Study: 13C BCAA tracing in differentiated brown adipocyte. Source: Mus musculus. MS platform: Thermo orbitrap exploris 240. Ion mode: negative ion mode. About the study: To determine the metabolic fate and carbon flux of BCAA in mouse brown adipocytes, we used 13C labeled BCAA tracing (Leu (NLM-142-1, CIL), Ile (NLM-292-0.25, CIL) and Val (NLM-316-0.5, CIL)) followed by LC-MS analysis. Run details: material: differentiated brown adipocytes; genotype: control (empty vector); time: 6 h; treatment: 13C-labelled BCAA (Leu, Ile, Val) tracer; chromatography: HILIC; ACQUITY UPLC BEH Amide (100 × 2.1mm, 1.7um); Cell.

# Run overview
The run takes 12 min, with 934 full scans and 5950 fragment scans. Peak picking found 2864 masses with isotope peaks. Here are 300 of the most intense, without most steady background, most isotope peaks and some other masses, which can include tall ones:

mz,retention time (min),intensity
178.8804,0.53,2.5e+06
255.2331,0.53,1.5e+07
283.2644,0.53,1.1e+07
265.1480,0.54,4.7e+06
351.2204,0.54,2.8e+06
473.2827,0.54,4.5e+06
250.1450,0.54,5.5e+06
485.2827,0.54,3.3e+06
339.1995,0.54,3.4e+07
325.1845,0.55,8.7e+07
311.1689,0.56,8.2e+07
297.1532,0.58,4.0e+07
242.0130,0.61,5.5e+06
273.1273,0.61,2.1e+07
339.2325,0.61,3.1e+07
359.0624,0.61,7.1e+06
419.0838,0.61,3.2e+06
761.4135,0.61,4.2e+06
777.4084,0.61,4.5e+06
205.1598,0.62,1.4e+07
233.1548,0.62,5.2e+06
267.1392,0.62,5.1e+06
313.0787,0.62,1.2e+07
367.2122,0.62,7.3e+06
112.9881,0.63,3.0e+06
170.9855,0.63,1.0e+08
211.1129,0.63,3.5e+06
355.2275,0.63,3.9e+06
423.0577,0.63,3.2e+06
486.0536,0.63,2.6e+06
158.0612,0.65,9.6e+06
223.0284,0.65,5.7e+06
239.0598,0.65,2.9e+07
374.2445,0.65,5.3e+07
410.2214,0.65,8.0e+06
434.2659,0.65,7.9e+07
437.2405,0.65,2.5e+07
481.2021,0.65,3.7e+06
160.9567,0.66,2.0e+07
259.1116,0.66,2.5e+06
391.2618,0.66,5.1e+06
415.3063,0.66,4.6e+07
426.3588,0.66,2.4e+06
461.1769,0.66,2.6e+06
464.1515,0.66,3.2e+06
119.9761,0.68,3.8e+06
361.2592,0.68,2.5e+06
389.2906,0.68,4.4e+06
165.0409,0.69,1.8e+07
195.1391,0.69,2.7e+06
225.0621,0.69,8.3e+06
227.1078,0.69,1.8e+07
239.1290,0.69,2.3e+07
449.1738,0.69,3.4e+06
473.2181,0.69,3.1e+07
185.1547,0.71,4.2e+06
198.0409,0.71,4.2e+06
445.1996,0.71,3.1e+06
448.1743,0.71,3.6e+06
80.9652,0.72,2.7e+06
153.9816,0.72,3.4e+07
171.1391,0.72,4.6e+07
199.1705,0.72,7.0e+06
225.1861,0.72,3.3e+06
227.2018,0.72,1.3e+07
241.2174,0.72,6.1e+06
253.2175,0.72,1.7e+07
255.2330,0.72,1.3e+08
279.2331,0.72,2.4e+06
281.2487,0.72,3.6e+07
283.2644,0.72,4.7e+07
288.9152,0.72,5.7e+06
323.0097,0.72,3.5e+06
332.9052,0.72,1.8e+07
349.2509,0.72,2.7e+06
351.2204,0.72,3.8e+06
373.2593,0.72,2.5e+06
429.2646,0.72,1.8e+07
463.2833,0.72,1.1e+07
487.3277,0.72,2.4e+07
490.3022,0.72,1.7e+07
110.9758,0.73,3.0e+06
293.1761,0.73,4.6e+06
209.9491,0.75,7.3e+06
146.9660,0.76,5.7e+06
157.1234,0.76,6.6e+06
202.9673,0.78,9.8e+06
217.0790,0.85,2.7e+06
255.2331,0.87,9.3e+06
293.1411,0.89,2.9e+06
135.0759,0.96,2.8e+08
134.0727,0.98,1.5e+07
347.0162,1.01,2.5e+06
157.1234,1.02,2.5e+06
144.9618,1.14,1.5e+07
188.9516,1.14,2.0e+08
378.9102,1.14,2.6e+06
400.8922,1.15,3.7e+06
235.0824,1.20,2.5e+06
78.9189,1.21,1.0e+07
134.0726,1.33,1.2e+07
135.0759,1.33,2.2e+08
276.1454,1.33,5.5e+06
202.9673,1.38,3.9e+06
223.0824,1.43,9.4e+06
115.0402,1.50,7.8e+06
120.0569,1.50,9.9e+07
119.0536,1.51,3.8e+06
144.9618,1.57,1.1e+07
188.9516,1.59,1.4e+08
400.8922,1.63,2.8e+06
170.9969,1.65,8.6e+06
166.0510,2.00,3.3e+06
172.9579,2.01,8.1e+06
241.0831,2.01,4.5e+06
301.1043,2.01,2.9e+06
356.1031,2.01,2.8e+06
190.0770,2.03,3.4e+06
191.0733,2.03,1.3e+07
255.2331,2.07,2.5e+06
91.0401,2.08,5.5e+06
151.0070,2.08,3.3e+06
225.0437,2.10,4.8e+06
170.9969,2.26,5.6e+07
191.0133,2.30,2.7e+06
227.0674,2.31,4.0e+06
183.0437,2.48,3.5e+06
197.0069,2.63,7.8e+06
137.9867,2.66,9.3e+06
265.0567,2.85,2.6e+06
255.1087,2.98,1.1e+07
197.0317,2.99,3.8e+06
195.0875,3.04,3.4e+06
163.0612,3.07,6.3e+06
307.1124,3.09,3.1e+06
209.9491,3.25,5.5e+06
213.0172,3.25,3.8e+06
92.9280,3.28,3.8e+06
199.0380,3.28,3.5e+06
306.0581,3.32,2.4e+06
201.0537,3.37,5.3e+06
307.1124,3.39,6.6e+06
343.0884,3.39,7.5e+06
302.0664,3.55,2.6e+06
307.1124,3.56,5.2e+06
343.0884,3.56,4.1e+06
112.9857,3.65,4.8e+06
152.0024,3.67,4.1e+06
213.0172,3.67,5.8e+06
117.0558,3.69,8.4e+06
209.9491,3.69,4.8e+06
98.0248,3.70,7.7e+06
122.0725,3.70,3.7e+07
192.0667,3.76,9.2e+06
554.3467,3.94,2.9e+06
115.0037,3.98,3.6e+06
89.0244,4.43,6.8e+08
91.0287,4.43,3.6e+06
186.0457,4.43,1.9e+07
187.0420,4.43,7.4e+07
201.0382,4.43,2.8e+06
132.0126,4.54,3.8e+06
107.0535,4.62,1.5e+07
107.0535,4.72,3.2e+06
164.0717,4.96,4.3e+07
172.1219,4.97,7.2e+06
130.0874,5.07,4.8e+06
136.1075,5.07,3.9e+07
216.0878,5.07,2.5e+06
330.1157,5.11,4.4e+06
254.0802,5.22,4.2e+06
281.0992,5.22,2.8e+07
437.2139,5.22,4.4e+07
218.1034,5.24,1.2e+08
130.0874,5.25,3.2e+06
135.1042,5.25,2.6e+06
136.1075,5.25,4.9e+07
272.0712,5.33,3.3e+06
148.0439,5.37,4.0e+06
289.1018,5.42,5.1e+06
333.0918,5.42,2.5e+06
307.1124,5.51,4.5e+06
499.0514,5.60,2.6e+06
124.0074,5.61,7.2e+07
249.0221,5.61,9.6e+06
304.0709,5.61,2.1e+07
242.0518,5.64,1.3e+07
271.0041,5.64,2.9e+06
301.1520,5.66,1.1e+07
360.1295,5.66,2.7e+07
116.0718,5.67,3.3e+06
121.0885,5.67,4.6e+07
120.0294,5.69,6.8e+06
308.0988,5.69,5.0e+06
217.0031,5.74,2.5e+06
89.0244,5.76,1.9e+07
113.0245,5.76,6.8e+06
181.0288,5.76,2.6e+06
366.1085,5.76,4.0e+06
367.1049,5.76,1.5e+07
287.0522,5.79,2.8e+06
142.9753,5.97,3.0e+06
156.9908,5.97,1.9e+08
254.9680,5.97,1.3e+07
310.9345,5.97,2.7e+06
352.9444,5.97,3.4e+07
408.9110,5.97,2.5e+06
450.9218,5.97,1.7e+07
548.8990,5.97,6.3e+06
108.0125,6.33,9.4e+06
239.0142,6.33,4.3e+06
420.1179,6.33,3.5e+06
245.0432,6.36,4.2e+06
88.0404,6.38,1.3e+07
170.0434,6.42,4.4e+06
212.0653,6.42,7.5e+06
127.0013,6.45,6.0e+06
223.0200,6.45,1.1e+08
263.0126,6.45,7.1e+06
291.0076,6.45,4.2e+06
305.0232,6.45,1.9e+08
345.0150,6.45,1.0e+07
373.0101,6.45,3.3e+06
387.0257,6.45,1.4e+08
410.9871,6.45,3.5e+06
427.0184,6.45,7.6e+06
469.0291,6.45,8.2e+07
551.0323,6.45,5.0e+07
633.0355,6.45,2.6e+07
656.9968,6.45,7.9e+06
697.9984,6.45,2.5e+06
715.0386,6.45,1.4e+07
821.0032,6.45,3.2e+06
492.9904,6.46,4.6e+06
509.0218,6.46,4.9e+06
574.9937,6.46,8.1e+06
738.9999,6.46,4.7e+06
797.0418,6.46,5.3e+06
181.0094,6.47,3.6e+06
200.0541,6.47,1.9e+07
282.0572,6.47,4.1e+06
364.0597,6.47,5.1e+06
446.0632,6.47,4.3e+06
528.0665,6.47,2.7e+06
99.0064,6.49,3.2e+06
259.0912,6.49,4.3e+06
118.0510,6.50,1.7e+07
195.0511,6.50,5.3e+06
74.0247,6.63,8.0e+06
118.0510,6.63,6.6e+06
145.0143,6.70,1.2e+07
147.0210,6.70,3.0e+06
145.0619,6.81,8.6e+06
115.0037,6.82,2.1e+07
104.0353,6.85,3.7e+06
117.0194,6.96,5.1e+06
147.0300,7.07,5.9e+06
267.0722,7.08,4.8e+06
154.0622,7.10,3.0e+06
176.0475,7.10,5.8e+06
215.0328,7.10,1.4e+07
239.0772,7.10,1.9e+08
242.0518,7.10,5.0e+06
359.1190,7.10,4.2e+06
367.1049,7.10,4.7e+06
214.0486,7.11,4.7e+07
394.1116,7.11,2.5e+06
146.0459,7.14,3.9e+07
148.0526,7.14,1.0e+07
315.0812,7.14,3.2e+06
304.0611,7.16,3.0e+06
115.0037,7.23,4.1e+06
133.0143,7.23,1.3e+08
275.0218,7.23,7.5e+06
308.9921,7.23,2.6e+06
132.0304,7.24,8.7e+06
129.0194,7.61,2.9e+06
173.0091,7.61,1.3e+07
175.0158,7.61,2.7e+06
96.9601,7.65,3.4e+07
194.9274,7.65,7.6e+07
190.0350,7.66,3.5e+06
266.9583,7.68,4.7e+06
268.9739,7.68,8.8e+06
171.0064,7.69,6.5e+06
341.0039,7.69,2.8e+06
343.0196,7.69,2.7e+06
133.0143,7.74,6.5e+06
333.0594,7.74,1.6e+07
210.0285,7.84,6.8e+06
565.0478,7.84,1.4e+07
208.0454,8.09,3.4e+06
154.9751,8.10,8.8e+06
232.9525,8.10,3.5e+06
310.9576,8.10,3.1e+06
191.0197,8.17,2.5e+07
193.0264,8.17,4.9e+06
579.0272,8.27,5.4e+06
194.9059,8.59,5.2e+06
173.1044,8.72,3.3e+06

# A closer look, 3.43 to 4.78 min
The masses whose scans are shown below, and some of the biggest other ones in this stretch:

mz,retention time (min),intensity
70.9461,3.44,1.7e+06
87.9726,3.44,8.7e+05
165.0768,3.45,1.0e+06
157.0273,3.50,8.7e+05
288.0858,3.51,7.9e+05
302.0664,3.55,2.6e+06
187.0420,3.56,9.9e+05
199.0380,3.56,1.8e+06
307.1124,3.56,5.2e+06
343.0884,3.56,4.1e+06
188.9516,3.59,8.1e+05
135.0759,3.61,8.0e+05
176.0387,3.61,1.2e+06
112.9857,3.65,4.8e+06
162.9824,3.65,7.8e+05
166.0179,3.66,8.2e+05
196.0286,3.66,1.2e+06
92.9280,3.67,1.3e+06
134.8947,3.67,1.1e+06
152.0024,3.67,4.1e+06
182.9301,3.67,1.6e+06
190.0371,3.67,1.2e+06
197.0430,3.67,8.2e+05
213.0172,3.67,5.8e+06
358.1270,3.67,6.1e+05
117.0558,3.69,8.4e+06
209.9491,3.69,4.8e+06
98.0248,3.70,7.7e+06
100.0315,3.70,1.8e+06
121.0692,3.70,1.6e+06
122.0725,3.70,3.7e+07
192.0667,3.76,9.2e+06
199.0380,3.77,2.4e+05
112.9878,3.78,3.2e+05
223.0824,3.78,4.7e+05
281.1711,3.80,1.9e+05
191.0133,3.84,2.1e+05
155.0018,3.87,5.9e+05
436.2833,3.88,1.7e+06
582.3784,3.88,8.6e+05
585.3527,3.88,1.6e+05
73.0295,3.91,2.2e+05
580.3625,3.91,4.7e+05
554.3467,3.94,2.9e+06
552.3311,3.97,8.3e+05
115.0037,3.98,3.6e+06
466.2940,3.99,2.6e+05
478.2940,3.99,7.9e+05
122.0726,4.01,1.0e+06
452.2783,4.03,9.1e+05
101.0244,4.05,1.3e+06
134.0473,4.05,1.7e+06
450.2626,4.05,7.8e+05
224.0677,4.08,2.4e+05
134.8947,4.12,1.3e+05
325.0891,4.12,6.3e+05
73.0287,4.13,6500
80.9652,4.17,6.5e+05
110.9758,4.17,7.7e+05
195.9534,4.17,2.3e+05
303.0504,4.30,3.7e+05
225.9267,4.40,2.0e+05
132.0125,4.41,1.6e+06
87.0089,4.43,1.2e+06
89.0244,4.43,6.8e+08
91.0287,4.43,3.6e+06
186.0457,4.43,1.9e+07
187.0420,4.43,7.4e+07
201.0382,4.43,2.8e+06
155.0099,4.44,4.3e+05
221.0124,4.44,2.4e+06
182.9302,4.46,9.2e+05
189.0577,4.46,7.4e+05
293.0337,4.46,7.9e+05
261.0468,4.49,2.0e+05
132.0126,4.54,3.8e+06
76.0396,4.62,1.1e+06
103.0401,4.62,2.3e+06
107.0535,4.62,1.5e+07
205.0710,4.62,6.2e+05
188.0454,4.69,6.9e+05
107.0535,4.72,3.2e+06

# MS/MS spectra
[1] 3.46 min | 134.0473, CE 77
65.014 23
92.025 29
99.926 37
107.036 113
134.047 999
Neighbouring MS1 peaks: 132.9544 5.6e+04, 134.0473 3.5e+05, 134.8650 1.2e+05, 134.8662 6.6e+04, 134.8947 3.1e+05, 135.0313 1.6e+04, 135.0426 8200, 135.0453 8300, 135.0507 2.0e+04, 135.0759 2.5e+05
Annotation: Likely Adenine, Nc1nc[nH]c2ncnc1-2 (C5H5N5, [M-H]-).
Chance of each structure for C5H5N5 [M-H]-:
  0.75 Adenine, Nc1nc[nH]c2ncnc1-2
  0.25 something else
Assigned peaks:
  m/z 65.014 C3HN2-
  m/z 92.025 C4H2N3-
  m/z 107.036 C4H3N4-
  m/z 134.047 C5H4N5- precursor

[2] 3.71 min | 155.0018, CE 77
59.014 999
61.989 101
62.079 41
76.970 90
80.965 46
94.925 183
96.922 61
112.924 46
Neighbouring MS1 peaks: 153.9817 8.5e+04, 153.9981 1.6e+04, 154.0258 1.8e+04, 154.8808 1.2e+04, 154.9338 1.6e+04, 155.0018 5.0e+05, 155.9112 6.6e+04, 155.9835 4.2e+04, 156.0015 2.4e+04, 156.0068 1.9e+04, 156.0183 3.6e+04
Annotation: Best ion formula, uncertain: C3H7O5S-. This scan alone may not settle the call.
Assigned peaks:
  m/z 59.014 C2H3O2-
  m/z 76.970 CHO2S-
  m/z 80.965 HO3S-

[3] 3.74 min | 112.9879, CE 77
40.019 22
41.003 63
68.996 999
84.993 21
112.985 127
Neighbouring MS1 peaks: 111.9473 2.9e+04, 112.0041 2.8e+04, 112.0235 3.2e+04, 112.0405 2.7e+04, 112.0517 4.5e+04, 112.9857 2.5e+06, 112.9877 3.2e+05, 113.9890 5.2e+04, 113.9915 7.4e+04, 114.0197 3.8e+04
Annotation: Likely formula C4H2O4 ([M-H]-, ion C4HO4-).

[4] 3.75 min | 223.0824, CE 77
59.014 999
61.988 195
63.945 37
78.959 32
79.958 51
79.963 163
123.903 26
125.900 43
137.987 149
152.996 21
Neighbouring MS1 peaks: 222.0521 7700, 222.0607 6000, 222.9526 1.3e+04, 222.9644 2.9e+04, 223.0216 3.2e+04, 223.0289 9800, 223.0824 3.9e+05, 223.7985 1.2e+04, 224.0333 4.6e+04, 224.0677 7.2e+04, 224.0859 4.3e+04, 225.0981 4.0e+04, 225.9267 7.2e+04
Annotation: Best ion formula, uncertain: C8H15O7-.
Assigned peaks:
  m/z 59.014 C2H3O2-

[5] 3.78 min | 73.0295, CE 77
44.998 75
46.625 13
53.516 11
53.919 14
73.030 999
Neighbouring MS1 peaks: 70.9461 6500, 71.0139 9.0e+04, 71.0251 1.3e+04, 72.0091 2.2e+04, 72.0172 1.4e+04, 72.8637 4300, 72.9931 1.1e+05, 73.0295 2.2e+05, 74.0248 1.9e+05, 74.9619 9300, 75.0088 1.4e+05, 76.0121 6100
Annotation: The ion is C3H5O2-.
Chance of each structure:
  0.10 propionate, CCC(=O)O as [M-H]-
  0.05 Hydroxyacetone, CC(=O)CO as [M-H]-
  0.04 Methyl acetate, COC(C)=O as [M-H]-
  0.03 Glycerol, OCC(O)CO as [M-H-H2O]-
  0.78 something else
Assigned peaks:
  m/z 44.998 CHO2-
  m/z 73.030 C3H5O2- precursor

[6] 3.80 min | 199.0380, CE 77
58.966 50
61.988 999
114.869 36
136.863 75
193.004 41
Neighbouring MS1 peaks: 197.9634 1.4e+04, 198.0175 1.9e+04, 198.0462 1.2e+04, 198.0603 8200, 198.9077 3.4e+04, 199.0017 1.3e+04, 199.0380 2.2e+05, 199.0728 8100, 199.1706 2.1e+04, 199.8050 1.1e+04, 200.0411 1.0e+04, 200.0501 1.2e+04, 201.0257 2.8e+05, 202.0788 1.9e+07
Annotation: Reads as inorganic or metal-containing ion. This scan alone may not settle the call.

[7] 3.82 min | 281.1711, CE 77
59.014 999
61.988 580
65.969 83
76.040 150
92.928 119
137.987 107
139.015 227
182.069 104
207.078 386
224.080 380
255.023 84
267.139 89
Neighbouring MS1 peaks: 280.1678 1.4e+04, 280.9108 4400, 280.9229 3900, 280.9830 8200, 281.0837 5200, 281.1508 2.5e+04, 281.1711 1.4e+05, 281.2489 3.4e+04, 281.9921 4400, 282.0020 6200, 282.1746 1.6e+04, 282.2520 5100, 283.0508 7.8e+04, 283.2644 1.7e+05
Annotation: Fragments with one fitting formula: 59.014 C2H3O2-.

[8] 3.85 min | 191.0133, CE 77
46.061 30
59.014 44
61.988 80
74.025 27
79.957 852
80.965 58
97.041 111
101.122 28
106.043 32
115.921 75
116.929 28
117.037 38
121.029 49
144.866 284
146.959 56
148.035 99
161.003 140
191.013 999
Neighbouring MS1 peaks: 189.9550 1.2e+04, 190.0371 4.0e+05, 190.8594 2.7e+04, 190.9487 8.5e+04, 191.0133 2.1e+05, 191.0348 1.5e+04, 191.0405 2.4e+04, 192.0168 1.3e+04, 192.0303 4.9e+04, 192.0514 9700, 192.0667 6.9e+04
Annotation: Best ion formula, uncertain: C5H7N2O4S-.
Assigned peaks:
  m/z 59.014 C2H3O2-
  m/z 80.965 HO3S-
  m/z 97.041 C4H5N2O-
  m/z 161.003 C4H5N2O3S-
  m/z 191.013 C5H7N2O4S- precursor

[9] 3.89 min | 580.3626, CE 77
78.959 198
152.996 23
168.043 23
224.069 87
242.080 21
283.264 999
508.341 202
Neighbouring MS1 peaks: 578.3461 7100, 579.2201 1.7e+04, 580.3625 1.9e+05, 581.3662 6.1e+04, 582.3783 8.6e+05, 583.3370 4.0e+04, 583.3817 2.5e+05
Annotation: The ion is C28H55NO9P-. Likely class: Glycerophospholipids.
Assigned peaks:
  m/z 78.959 O3P-
  m/z 224.069 C7H15NO5P-
  m/z 283.264 C18H35O2-
  m/z 508.341 C25H51NO7P-

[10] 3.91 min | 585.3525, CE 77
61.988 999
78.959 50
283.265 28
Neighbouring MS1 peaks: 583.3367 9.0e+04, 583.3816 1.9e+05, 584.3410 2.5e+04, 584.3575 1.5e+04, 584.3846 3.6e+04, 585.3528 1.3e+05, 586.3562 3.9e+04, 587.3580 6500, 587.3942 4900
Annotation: Formula candidates: C26H54N2O10P-, score 0.19.

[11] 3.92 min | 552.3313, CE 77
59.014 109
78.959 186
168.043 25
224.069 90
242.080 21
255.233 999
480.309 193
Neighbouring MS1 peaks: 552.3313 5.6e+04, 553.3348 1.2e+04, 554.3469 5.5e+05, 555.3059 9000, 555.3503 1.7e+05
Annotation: The ion is C26H51NO9P-. Likely class: Glycerophospholipids.
Assigned peaks:
  m/z 59.014 C2H3O2-
  m/z 78.959 O3P-
  m/z 224.069 C7H15NO5P-
  m/z 255.233 C16H31O2-
  m/z 480.309 C23H47NO7P-

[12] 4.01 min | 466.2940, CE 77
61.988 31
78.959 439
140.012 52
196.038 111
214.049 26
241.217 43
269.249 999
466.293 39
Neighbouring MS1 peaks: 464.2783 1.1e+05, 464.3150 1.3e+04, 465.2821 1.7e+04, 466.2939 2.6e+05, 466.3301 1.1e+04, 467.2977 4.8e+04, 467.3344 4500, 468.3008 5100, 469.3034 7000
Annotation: lysophosphatidylethanolamine; LPE 17:0; C22H46NO7P; [M-H]-.
Assigned peaks:
  m/z 78.959 O3P-
  m/z 140.012 C2H7NO4P-
  m/z 196.038 C5H11NO5P-
  m/z 241.217 C15H29O2-
  m/z 269.249 C17H33O2-
  m/z 466.293 C22H45NO7P- precursor

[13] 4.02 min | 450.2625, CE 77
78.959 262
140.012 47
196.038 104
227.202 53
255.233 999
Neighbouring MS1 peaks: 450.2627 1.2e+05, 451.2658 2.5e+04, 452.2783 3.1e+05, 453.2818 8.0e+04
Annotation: Likely formula C21H42NO7P ([M-H]-, ion C21H41NO7P-). Likely class: Glycerophospholipids.
Assigned peaks:
  m/z 78.959 O3P-
  m/z 140.012 C2H7NO4P-
  m/z 196.038 C5H11NO5P-
  m/z 227.202 C14H27O2-
  m/z 255.233 C16H31O2-

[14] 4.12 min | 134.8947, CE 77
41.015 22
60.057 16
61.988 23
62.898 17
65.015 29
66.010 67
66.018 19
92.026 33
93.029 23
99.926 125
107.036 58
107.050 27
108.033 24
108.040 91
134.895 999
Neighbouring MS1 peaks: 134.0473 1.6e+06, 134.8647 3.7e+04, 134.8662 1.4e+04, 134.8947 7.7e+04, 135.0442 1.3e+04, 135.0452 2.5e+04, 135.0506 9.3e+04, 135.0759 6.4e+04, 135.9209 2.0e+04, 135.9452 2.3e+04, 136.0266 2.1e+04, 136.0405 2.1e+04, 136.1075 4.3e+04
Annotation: No confident match or formula. The spectrum may be mixed.

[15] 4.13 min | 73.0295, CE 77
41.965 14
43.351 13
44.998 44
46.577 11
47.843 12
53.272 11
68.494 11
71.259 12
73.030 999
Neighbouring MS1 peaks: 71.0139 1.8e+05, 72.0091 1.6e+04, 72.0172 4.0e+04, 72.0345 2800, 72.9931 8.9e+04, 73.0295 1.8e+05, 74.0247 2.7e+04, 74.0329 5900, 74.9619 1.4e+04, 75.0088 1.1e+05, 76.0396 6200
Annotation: The ion is C3H5O2-. This scan alone may not settle the call.

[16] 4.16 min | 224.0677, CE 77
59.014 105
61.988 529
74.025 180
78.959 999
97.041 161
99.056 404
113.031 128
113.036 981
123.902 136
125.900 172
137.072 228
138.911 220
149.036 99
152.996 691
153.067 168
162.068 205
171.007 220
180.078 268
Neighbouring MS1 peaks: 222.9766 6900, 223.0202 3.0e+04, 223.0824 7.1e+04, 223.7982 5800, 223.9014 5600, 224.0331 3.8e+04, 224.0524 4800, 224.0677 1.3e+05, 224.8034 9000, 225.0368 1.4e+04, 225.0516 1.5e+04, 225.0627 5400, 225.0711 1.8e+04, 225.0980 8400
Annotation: The ion is C9H10N3O4-. Likely class: Carboxylic acids and derivatives. This scan alone may not settle the call.
Assigned peaks:
  m/z 59.014 C2H3O2-
  m/z 74.025 C2H4NO2-
  m/z 97.041 C4H5N2O-
  m/z 99.056 C4H7N2O-
  m/z 113.036 C4H5N2O2-
  m/z 137.072 C7H9N2O-
  m/z 149.036 C7H5N2O2-
  m/z 153.067 C7H9N2O2-
  m/z 162.068 C8H8N3O-
  m/z 180.078 C8H10N3O2-

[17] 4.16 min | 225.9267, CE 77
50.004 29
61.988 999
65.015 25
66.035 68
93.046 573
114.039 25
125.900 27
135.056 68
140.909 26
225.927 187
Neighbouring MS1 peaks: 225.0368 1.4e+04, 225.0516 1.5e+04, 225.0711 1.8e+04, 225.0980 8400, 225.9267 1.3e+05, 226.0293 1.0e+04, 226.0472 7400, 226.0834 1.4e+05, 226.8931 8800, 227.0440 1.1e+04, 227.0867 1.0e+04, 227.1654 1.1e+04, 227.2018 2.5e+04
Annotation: Not annotated. The spectrum may be mixed.

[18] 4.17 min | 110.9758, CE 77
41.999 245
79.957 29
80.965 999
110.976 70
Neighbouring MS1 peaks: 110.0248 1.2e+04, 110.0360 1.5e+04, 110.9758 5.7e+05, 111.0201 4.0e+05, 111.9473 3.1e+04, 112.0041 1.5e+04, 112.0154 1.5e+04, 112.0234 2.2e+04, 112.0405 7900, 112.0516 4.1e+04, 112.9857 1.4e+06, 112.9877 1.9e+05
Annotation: Likely Hydroxymethanesulfonic acid, O=S(=O)(O)CO (CH4O4S, [M-H]-). Likely class: Organic sulfonic acids and derivatives.
Chance of each structure for CH4O4S [M-H]-:
  0.78 Hydroxymethanesulfonic acid, O=S(=O)(O)CO
  0.22 something else
Assigned peaks:
  m/z 80.965 HO3S-
  m/z 110.976 CH3O4S- precursor

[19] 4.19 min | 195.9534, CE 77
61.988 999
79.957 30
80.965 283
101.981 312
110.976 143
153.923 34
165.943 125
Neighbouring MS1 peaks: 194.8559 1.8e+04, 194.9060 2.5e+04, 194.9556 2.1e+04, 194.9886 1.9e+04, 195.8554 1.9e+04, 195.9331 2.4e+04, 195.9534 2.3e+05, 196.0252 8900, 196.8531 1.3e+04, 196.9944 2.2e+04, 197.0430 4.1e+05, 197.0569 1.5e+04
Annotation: Reads as inorganic or metal-containing ion.

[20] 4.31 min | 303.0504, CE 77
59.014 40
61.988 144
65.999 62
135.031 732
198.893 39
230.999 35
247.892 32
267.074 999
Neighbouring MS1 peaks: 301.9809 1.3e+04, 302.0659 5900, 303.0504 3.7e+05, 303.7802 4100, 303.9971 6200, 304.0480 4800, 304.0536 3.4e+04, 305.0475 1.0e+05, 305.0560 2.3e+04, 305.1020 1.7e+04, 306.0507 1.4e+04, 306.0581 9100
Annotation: The ion is C10H12ClN4O5-.
Assigned peaks:
  m/z 65.999 C3NO-
  m/z 135.031 C5H3N4O-
  m/z 267.074 C10H11N4O5-

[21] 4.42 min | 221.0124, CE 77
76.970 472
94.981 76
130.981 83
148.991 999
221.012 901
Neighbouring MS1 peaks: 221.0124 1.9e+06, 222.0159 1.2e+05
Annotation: C7H9O6S- fits the precursor's mass; [M-H]- of C7H10O6S. Structure not assigned.
Assigned peaks:
  m/z 76.970 CHO2S-
  m/z 94.981 CH3O3S-
  m/z 130.981 C4H3O3S-
  m/z 148.991 C4H5O4S-
  m/z 221.012 C7H9O6S- precursor

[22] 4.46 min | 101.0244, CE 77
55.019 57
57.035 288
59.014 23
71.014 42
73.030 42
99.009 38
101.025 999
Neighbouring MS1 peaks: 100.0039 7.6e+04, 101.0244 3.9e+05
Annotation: The ion is C4H5O3-.
Assigned peaks:
  m/z 55.019 C3H3O-
  m/z 57.035 C3H5O-
  m/z 59.014 C2H3O2-
  m/z 71.014 C3H3O2-
  m/z 73.030 C3H5O2-
  m/z 101.025 C4H5O3- precursor

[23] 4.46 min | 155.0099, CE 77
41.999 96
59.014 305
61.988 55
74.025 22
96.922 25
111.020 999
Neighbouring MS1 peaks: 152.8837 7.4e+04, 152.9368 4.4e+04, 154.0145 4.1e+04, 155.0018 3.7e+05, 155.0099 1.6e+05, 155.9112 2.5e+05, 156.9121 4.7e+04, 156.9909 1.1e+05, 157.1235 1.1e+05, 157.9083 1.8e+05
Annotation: Likely formula C5H4N2O4 ([M-H]-, ion C5H3N2O4-). Likely class: Diazines.
Chance of each structure for C5H4N2O4 [M-H]-:
  0.49 Orotic acid, O=C(O)c1cc(O)nc(O)n1
  0.51 something else
Assigned peaks:
  m/z 41.999 CNO-
  m/z 59.014 C2H3O2-
  m/z 111.020 C4H3N2O2-

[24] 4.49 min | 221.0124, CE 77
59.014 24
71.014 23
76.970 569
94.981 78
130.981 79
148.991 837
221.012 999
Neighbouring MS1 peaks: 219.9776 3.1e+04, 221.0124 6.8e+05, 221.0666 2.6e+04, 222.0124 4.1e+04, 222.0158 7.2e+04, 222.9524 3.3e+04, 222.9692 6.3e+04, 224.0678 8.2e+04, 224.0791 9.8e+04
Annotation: Formula C7H10O6S ([M-H]-), rings plus double bonds: 3. No structure assigned.
Assigned peaks:
  m/z 76.970 CHO2S-
  m/z 94.981 CH3O3S-
  m/z 130.981 C4H3O3S-
  m/z 148.991 C4H5O4S-
  m/z 221.012 C7H9O6S- precursor

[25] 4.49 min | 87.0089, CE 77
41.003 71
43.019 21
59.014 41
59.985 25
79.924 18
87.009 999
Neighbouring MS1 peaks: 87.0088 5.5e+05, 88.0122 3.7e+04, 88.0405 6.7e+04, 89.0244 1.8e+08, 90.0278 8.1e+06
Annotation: The ion is C3H3O3-.
Assigned peaks:
  m/z 41.003 C2HO-
  m/z 43.019 C2H3O-
  m/z 59.014 C2H3O2-
  m/z 87.009 C3H3O3- precursor

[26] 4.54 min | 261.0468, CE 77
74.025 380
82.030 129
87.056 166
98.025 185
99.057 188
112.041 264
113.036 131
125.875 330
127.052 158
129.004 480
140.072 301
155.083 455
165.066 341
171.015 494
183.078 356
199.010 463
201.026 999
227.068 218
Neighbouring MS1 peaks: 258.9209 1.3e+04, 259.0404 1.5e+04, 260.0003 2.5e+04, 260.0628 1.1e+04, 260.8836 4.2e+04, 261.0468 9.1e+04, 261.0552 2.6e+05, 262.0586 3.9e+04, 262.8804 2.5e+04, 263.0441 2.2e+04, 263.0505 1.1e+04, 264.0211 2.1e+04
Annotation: Losses from the precursor: C2H4O2 to 201.026, C5H8O4 to 129.004. Fragments with one fitting formula: 82.030 C4H4NO-, 74.025 C2H4NO2-. The spectrum may be mixed.

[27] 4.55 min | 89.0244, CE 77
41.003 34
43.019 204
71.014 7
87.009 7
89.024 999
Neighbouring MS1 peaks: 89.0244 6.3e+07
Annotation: The ion is C3H5O3-.
Assigned peaks:
  m/z 41.003 C2HO-
  m/z 43.019 C2H3O-
  m/z 89.024 C3H5O3- precursor

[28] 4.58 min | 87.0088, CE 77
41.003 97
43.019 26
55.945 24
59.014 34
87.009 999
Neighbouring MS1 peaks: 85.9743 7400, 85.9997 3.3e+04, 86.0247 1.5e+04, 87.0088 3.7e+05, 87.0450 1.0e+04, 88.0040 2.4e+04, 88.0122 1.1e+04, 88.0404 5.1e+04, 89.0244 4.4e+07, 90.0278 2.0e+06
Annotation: The ion is C3H3O3-.
Assigned peaks:
  m/z 41.003 C2HO-
  m/z 43.019 C2H3O-
  m/z 59.014 C2H3O2-
  m/z 87.009 C3H3O3- precursor

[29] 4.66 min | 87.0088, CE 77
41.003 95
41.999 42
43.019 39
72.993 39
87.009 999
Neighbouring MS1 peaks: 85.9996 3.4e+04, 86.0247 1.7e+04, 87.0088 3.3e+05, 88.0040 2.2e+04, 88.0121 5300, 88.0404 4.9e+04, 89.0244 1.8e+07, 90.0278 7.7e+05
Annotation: The ion is C3H3O3-.
Assigned peaks:
  m/z 41.003 C2HO-
  m/z 43.019 C2H3O-
  m/z 72.993 C2HO3-
  m/z 87.009 C3H3O3- precursor

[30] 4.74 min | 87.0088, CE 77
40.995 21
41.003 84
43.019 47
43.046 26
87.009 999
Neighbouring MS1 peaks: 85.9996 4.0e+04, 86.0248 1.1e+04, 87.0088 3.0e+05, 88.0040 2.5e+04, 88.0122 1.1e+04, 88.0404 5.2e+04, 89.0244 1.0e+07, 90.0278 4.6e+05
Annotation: The ion is C3H3O3-.
Assigned peaks:
  m/z 41.003 C2HO-
  m/z 43.019 C2H3O-
  m/z 87.009 C3H3O3- precursor

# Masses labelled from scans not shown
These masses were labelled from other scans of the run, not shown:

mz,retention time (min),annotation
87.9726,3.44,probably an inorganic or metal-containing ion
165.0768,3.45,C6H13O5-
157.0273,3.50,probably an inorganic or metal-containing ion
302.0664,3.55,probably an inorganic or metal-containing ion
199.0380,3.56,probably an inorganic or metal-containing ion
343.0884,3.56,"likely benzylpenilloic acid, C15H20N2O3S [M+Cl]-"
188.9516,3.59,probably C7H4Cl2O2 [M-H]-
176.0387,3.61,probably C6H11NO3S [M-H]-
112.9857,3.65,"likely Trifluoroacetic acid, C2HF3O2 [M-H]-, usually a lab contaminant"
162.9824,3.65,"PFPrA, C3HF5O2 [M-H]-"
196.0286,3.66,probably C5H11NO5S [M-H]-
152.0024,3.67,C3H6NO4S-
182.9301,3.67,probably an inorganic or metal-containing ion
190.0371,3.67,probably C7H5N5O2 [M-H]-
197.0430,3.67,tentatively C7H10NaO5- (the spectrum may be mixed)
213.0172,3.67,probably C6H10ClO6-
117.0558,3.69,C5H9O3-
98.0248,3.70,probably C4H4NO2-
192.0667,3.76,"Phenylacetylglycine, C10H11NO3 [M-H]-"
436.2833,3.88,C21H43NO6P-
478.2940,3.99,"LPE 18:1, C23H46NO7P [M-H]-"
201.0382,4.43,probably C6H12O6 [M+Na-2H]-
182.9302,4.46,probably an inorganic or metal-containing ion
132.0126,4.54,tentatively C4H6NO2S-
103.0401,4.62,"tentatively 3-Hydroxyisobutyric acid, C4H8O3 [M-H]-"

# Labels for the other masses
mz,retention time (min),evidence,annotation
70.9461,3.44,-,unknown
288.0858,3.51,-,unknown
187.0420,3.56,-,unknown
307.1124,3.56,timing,probably [M-H]- of the molecule that gives 343.0884 (likely benzylpenilloic acid)
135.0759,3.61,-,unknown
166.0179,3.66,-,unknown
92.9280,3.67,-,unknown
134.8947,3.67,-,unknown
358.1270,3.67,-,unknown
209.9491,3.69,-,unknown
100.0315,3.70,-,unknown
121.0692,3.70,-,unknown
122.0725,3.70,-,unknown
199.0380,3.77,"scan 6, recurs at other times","probably an inorganic or metal-containing ion (perhaps background, or a peak's tail)"
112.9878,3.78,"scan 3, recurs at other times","probably C4H2O4 [M-H]- (perhaps background, or a peak's tail)"
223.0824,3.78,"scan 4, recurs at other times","tentatively C8H15O7- (perhaps background, or a peak's tail)"
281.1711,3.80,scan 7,unknown
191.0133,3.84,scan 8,tentatively C5H7N2O4S-
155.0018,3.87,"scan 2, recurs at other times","tentatively C3H7O5S- (perhaps background, or a peak's tail)"
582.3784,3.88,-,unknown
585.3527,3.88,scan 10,unknown
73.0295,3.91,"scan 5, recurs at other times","C3H5O2- (perhaps background, or a peak's tail)"
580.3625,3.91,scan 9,C28H55NO9P-
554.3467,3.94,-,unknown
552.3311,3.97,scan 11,C26H51NO9P-
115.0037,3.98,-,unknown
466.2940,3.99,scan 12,"LPE 17:0, C22H46NO7P [M-H]-"
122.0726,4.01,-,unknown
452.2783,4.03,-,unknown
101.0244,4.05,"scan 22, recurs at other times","C4H5O3- (perhaps background, or a peak's tail)"
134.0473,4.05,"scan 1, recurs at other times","likely Adenine, C5H5N5 [M-H]- (perhaps background, or a peak's tail)"
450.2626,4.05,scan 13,probably C21H42NO7P [M-H]-
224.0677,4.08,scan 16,probably C9H10N3O4-
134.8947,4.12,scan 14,unknown
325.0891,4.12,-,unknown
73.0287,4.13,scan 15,probably C3H5O2-
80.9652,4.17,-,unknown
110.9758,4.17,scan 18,"likely Hydroxymethanesulfonic acid, CH4O4S [M-H]-"
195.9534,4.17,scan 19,probably an inorganic or metal-containing ion
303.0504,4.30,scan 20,C10H12ClN4O5-
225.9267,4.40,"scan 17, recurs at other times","unknown (perhaps background, or a peak's tail)"
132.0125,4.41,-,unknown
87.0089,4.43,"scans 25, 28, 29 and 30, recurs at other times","C3H3O3- (perhaps background, or a peak's tail)"
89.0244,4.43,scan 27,C3H5O3-
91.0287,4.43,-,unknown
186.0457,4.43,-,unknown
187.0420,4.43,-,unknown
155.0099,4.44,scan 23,probably C5H4N2O4 [M-H]-
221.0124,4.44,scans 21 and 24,probably C7H10O6S [M-H]-
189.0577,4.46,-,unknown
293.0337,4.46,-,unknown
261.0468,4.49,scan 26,unknown
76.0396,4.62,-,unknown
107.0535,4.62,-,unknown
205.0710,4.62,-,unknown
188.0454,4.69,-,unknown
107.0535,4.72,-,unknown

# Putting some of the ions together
- At 3.56 min, 2 masses probably come from one molecule, likely benzylpenilloic acid (C15H20N2O3S): 343.0884 [M+Cl]- and 307.1124 [M-H]-.